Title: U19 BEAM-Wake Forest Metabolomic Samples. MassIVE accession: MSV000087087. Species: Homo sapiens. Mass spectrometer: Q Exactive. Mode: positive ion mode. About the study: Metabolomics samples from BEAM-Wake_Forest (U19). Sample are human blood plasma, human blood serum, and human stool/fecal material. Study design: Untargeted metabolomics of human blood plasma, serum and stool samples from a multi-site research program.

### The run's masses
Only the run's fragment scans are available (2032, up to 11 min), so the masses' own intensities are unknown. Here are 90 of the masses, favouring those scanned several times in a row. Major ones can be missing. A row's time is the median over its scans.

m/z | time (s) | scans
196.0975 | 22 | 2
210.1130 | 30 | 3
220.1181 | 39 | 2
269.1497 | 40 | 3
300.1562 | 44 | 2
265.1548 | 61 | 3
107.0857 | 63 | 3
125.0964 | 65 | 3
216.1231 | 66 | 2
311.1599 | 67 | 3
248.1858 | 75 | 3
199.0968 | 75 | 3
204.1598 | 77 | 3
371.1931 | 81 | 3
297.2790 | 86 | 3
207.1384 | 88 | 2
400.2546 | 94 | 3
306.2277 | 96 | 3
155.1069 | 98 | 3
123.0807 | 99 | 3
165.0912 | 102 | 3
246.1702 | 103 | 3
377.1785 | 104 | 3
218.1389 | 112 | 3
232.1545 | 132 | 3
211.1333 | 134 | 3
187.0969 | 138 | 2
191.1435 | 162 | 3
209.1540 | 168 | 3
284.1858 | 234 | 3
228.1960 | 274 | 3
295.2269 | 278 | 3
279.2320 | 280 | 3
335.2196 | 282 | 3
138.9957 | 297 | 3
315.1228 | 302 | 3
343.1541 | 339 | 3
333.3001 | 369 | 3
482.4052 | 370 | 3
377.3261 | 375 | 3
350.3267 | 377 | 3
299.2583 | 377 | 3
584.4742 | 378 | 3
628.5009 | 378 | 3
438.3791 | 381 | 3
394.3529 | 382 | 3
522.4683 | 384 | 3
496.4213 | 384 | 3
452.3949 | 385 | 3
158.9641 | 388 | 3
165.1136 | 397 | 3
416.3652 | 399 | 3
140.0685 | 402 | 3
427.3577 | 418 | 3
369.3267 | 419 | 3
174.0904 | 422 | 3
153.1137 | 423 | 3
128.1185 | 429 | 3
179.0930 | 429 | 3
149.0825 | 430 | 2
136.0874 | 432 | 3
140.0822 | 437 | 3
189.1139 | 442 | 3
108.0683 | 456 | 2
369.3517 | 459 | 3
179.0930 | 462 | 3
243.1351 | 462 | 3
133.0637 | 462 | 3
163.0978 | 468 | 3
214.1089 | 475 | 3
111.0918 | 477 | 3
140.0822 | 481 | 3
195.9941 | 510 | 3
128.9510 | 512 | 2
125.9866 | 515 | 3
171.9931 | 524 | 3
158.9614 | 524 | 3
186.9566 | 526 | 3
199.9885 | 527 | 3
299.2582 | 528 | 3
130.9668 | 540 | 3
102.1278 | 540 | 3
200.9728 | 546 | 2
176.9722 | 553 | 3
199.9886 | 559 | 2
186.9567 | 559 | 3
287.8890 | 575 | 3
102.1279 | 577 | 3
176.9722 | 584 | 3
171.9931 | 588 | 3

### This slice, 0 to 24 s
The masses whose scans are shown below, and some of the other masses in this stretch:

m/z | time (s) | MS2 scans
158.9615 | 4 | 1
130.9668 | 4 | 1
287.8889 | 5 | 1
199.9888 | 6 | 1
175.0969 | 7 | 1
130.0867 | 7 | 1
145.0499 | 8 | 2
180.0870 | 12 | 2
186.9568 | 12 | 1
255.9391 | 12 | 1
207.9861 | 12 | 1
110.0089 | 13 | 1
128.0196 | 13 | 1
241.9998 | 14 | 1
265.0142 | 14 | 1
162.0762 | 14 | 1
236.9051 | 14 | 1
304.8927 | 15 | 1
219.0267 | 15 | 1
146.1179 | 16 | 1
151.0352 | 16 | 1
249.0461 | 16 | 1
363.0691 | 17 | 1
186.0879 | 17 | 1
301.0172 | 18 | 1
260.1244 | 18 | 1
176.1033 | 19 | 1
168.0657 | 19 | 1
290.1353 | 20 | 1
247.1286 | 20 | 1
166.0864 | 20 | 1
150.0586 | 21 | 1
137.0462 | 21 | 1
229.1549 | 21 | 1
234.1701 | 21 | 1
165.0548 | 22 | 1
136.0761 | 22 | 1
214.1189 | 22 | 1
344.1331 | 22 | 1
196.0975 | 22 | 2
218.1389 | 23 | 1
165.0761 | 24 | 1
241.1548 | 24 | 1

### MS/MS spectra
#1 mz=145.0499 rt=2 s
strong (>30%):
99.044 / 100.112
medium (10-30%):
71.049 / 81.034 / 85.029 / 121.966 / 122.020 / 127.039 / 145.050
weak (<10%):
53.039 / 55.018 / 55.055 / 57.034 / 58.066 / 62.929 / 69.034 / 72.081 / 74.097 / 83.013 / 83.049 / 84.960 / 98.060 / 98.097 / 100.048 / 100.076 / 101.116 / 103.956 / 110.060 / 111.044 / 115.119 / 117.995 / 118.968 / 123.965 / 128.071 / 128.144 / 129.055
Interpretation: The ion is C6H9O4+.

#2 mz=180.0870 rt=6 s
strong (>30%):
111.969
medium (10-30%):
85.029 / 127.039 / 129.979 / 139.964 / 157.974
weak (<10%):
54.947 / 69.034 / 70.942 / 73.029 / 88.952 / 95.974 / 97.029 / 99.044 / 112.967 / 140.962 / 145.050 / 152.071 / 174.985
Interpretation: Best ion formula, uncertain: C6H14NO5+. Some main peaks are unassigned, so the spectrum may be mixed.

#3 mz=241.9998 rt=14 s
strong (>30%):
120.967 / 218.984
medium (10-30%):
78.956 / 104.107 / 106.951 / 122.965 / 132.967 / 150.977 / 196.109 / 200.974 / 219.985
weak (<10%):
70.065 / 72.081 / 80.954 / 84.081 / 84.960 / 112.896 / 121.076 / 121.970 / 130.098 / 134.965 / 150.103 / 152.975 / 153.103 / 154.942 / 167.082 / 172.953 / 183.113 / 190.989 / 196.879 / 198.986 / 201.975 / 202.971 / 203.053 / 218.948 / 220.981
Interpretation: Reads as inorganic or metal-containing ion. (p = 0.80)

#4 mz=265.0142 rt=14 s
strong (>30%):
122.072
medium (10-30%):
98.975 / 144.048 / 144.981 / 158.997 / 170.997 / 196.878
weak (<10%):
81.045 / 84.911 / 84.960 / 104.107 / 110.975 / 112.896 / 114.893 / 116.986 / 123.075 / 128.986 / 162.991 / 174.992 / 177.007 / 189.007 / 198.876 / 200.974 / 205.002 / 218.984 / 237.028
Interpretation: No confident formula. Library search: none.

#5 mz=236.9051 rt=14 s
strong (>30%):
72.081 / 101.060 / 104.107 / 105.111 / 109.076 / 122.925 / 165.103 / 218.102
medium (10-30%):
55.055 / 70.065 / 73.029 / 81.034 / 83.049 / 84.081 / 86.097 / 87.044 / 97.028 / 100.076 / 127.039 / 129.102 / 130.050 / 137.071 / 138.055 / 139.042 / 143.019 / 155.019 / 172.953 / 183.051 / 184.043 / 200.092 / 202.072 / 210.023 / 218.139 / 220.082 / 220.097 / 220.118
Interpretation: No confident formula. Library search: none.

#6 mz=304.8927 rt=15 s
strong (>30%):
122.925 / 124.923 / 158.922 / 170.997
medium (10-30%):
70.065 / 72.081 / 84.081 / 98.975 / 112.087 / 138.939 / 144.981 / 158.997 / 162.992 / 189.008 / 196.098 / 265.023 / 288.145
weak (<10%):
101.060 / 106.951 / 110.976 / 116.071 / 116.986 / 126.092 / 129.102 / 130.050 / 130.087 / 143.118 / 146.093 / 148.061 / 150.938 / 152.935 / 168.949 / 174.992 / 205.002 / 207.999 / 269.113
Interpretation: Reads as inorganic or metal-containing ion. A better scan would help confirm this. (p = 0.78)

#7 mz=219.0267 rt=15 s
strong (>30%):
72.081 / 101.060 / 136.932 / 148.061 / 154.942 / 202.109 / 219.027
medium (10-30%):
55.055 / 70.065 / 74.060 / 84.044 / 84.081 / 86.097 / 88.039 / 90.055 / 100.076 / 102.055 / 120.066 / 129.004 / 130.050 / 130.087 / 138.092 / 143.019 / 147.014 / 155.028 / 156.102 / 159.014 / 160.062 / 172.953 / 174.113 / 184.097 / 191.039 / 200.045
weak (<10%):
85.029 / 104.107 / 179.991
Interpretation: Small ions: 130.050 C5H8NO3+, 102.055 C4H8NO2+, 90.055 C3H8NO2+, 88.039 C3H6NO2+, 85.029 C4H5O2+, 84.044 C4H6NO+, 74.060 C3H8NO+, 70.065 C4H8N+. Possible markers: 84.044 (glutamate or glutamine fragment), 70.065 (proline immonium). No confident formula. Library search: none.

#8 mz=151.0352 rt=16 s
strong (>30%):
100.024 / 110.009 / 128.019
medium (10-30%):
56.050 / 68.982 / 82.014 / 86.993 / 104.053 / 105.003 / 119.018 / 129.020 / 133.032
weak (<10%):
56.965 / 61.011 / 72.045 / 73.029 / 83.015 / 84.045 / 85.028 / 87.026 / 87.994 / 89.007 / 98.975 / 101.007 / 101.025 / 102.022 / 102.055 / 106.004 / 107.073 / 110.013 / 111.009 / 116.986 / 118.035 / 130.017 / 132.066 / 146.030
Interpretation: Probably not a sample metabolite as such: magnesium adduct ion, MgC5H7N2O2+. A better scan would help confirm this. (p = 0.77)

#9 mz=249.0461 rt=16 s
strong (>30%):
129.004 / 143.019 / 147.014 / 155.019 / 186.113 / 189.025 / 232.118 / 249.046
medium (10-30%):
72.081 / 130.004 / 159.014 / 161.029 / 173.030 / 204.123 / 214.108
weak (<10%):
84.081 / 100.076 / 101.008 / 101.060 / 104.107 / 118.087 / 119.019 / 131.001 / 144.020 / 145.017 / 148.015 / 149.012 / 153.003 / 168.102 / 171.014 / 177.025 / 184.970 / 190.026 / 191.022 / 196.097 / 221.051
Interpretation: Neutral losses: C2H4O2 to 189.025. No confident formula. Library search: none.

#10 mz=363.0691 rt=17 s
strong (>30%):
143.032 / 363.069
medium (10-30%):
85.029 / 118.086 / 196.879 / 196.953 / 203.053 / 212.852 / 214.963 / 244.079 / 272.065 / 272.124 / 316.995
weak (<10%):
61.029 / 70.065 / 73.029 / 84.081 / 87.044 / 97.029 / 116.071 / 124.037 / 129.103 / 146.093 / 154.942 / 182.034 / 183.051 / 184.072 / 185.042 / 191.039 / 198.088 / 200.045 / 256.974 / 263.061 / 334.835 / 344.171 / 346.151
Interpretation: Small ions: 146.093 C5H12N3O2+, 129.103 C6H13N2O+, 118.086 C5H12NO2+, 116.071 C5H10NO2+, 97.029 C5H5O2+, 87.044 C4H7O2+, 85.029 C4H5O2+, 84.081 C5H10N+, 73.029 C3H5O2+, 70.065 C4H8N+, 61.029 C2H5O2+. No confident formula. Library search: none.

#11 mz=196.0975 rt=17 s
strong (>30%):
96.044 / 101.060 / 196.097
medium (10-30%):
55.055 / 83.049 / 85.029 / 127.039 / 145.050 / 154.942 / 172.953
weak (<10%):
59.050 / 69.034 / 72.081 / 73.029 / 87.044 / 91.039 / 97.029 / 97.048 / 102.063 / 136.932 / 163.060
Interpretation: Formula candidates: C10H14NO3+, score 0.81. Top candidate: [M+H]+ of C10H13NO3. Assuming C10H14NO3+: assigned product ions: 127.039 C6H7O3+, 101.060 C5H9O2+, 97.029 C5H5O2+, 96.044 C5H6NO+, 85.029 C4H5O2+, 83.049 C5H7O+, 59.050 C3H7O+, 55.055 C4H7+. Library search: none.

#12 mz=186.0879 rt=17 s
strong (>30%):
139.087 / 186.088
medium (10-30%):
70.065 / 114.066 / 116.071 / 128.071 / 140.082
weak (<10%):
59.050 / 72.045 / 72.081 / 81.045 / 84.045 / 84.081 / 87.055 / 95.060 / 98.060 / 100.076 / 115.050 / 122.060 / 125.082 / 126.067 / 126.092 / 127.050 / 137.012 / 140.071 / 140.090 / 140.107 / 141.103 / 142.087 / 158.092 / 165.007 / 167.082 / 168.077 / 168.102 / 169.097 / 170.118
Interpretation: Best ion formula, uncertain: C7H12N3O3+. A better scan would help confirm this. (p = 0.86).
Annotated peaks: m/z 70.065 C4H8N+ | m/z 72.045 C3H6NO+ | m/z 72.081 C4H10N+ | m/z 81.045 C4H5N2+ | m/z 84.045 C4H6NO+ | m/z 84.081 C5H10N+ | m/z 87.055 C3H7N2O+ (C4H5NO2 lost) | m/z 100.076 C5H10NO+ (C2H2N2O2 lost) | m/z 114.066 C4H8N3O+ (C3H4O2 lost) | m/z 115.050 C4H7N2O2+ (C3H5NO lost) | m/z 116.071 C5H10NO2+ (C2H2N2O lost) | m/z 126.067 C5H8N3O+ (C2H4O2 lost) | m/z 127.050 C5H7N2O2+ (C2H5NO lost) | m/z 128.071 C6H10NO2+ (CH2N2O lost) | m/z 140.082 C6H10N3O+ (CH2O2 lost) | m/z 158.092 C6H12N3O2+ (CO lost) | m/z 168.077 C7H10N3O2+ (H2O lost) | m/z 186.088 C7H12N3O3+ precursor

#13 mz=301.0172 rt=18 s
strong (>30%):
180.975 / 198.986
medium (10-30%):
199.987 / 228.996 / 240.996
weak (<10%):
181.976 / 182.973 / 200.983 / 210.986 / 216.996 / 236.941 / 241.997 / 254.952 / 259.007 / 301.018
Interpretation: Neutral losses: C2H4O2 to 240.996. Formula candidates: C9H10NaO10+, score 0.10. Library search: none.

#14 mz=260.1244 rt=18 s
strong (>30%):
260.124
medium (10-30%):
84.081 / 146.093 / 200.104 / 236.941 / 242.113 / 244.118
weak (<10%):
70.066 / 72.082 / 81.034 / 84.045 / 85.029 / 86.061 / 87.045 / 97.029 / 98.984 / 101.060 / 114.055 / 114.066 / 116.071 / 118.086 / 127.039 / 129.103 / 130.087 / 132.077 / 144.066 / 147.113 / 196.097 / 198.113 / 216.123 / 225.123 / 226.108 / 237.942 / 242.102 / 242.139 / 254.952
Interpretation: Best ion formula, uncertain: C10H18N3O5+. (p = 0.59).
Annotated peaks: m/z 70.066 C4H8N+ | m/z 72.082 C4H10N+ | m/z 81.034 C5H5O+ | m/z 84.045 C4H6NO+ | m/z 84.081 C5H10N+ | m/z 85.029 C4H5O2+ | m/z 86.061 C4H8NO+ | m/z 87.045 C4H7O2+ | m/z 97.029 C5H5O2+ | m/z 101.060 C5H9O2+ | m/z 114.055 C5H8NO2+ | m/z 114.066 C4H8N3O+ | m/z 116.071 C5H10NO2+ | m/z 118.086 C5H12NO2+ | m/z 127.039 C6H7O3+ | m/z 129.103 C6H13N2O+ | m/z 130.087 C6H12NO2+ | m/z 132.077 C4H10N3O2+ | m/z 144.066 C6H10NO3+ | m/z 146.093 C5H12N3O2+ | m/z 147.113 C6H15N2O2+ | m/z 200.104 C8H14N3O3+ (C2H4O2 lost) | m/z 242.113 C10H16N3O4+ (H2O lost) | m/z 260.124 C10H18N3O5+ precursor

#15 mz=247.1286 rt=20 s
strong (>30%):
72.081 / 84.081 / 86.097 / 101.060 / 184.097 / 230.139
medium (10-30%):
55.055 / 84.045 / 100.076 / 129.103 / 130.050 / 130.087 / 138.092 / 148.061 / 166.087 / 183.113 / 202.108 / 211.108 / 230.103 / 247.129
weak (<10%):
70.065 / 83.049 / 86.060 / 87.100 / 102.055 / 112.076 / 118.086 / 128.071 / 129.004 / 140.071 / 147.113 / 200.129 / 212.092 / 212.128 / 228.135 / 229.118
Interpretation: Likely formula C10H18N2O5 ([M+H]+, ion C10H19N2O5+). (p = 0.90).
Annotated peaks: m/z 55.055 C4H7+ | m/z 70.065 C4H8N+ | m/z 72.081 C4H10N+ | m/z 83.049 C5H7O+ | m/z 84.045 C4H6NO+ | m/z 84.081 C5H10N+ | m/z 86.060 C4H8NO+ | m/z 86.097 C5H12N+ | m/z 100.076 C5H10NO+ | m/z 101.060 C5H9O2+ | m/z 102.055 C4H8NO2+ | m/z 112.076 C6H10NO+ | m/z 118.086 C5H12NO2+ | m/z 128.071 C6H10NO2+ | m/z 129.103 C6H13N2O+ | m/z 130.050 C5H8NO3+ | m/z 130.087 C6H12NO2+ | m/z 138.092 C8H12NO+ | m/z 140.071 C7H10NO2+ | m/z 147.113 C6H15N2O2+ | m/z 148.061 C5H10NO4+ (C5H9NO lost) | m/z 166.087 C9H12NO2+ | m/z 183.113 C9H15N2O2+ (CH2O2 + H2O lost) | m/z 184.097 C9H14NO3+ (CH5NO2 lost) | m/z 202.108 C9H16NO4+ (CH3NO lost) | m/z 211.108 C10H15N2O3+ (2 H2O lost) | m/z 212.092 C10H14NO4+ (H2O + NH3 lost) | m/z 229.118 C10H17N2O4+ (H2O lost) | m/z 230.103 C10H16NO5+ (NH3 lost) | m/z 247.129 C10H19N2O5+ precursor
Ranked candidates for C10H18N2O5 [M+H]+: Ile-Asp, CCC(C)C(N)C(=O)NC(CC(=O)O)C(=O)O (13%) | Leu-Asp, CC(C)CC(N)C(=O)NC(CC(=O)O)C(=O)O (11%) | Asp-Ile, CCC(C)C(NC(=O)C(N)CC(=O)O)C(=O)O (7%) | something else (69%)

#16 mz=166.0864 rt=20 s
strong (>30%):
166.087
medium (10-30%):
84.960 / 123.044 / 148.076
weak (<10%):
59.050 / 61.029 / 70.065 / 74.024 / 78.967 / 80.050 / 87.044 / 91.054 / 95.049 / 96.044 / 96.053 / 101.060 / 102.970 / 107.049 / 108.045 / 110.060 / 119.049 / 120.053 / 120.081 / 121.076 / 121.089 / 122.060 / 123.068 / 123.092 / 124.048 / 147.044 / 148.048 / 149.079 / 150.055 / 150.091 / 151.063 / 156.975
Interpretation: Likely formula C9H11NO2 ([M+H]+, ion C9H12NO2+). (p = 0.79).
Annotated peaks: m/z 59.050 C3H7O+ | m/z 61.029 C2H5O2+ | m/z 74.024 C2H4NO2+ (C7H8 lost) | m/z 80.050 C5H6N+ (C4H6O2 lost) | m/z 87.044 C4H7O2+ (C5H5N lost) | m/z 91.054 C7H7+ (C2H5NO2 lost) | m/z 95.049 C6H7O+ (C3H5NO lost) | m/z 96.044 C5H6NO+ (C4H6O lost) | m/z 101.060 C5H9O2+ (C4H3N lost) | m/z 108.045 C6H6NO+ (C3H6O lost) | m/z 110.060 C6H8NO+ (C3H4O lost) | m/z 119.049 C8H7O+ (CH5NO lost) | m/z 120.081 C8H10N+ (CH2O2 lost) | m/z 122.060 C7H8NO+ (C2H4O lost) | m/z 123.044 C7H7O2+ (C2H5N lost) | m/z 148.076 C9H10NO+ (H2O lost) | m/z 150.055 C8H8NO2+ (CH4 lost) | m/z 166.087 C9H12NO2+ precursor

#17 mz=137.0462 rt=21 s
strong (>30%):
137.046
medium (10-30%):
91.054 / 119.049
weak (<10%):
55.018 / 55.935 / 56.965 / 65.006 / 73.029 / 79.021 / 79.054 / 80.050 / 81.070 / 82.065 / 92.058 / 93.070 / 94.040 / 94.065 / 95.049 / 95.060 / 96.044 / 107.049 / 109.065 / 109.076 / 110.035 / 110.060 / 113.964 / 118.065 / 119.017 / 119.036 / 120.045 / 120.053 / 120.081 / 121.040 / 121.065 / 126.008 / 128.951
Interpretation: Likely formula C5H4N4O ([M+H]+, ion C5H5N4O+).

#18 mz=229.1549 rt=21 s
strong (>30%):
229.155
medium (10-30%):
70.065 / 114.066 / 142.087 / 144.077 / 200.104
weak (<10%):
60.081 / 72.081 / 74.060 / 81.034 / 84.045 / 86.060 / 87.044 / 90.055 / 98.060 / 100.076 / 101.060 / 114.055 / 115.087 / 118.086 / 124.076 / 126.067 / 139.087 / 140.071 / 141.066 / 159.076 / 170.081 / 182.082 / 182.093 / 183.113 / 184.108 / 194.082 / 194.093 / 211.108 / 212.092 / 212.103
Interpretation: Likely formula C11H20N2O3 ([M+H]+, ion C11H21N2O3+). A better scan would help confirm this. (p = 0.76).
Annotated peaks: m/z 60.081 C3H10N+ | m/z 70.065 C4H8N+ | m/z 72.081 C4H10N+ | m/z 74.060 C3H8NO+ | m/z 81.034 C5H5O+ | m/z 84.045 C4H6NO+ | m/z 86.060 C4H8NO+ | m/z 87.044 C4H7O2+ | m/z 90.055 C3H8NO2+ | m/z 98.060 C5H8NO+ | m/z 100.076 C5H10NO+ | m/z 101.060 C5H9O2+ | m/z 114.055 C5H8NO2+ | m/z 115.087 C5H11N2O+ | m/z 118.086 C5H12NO2+ | m/z 124.076 C7H10NO+ | m/z 139.087 C7H11N2O+ (C4H10O2 lost) | m/z 140.071 C7H10NO2+ (C4H11NO lost) | m/z 141.066 C6H9N2O2+ (C5H12O lost) | m/z 142.087 C7H12NO2+ (C4H9NO lost) | m/z 159.076 C6H11N2O3+ (C5H10 lost) | m/z 170.081 C8H12NO3+ (C3H9N lost) | m/z 183.113 C9H15N2O2+ (C2H6O lost) | m/z 229.155 C11H21N2O3+ precursor

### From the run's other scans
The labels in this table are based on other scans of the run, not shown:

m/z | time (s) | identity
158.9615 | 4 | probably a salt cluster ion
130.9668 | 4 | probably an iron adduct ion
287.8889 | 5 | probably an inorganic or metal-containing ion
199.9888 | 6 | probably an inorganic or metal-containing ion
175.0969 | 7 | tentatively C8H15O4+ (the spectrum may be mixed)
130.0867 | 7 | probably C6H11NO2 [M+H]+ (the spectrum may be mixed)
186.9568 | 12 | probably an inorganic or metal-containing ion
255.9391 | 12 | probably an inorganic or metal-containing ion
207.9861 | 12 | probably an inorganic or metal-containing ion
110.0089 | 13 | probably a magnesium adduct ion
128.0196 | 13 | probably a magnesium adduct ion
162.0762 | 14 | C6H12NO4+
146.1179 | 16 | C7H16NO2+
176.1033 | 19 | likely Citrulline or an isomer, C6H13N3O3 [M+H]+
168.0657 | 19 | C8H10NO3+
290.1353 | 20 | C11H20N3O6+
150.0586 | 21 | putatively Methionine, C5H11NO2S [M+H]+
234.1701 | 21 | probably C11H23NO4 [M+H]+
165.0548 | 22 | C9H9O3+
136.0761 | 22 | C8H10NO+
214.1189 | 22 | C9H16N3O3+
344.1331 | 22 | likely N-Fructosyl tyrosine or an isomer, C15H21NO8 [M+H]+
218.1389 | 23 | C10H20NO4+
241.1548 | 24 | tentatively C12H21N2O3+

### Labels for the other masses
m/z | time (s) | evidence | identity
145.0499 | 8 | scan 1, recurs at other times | probably C6H9O4+ (perhaps background, or a peak's tail)
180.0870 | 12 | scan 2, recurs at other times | tentatively C6H14NO5+ (the spectrum may be mixed) (perhaps background, or a peak's tail)
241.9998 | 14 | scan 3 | probably an inorganic or metal-containing ion
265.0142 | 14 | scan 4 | unknown
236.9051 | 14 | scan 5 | unknown
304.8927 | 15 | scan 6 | probably an inorganic or metal-containing ion
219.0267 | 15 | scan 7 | unknown
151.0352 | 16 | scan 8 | probably a magnesium adduct ion
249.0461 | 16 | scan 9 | unknown
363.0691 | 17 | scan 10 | unknown
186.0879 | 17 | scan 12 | tentatively C7H12N3O3+
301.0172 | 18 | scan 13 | unknown
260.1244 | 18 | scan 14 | tentatively C10H18N3O5+
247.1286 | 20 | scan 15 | probably C10H18N2O5 [M+H]+
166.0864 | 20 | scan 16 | probably C9H11NO2 [M+H]+
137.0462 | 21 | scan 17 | probably C5H4N4O [M+H]+
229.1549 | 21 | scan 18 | probably C11H20N2O3 [M+H]+
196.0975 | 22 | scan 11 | unknown
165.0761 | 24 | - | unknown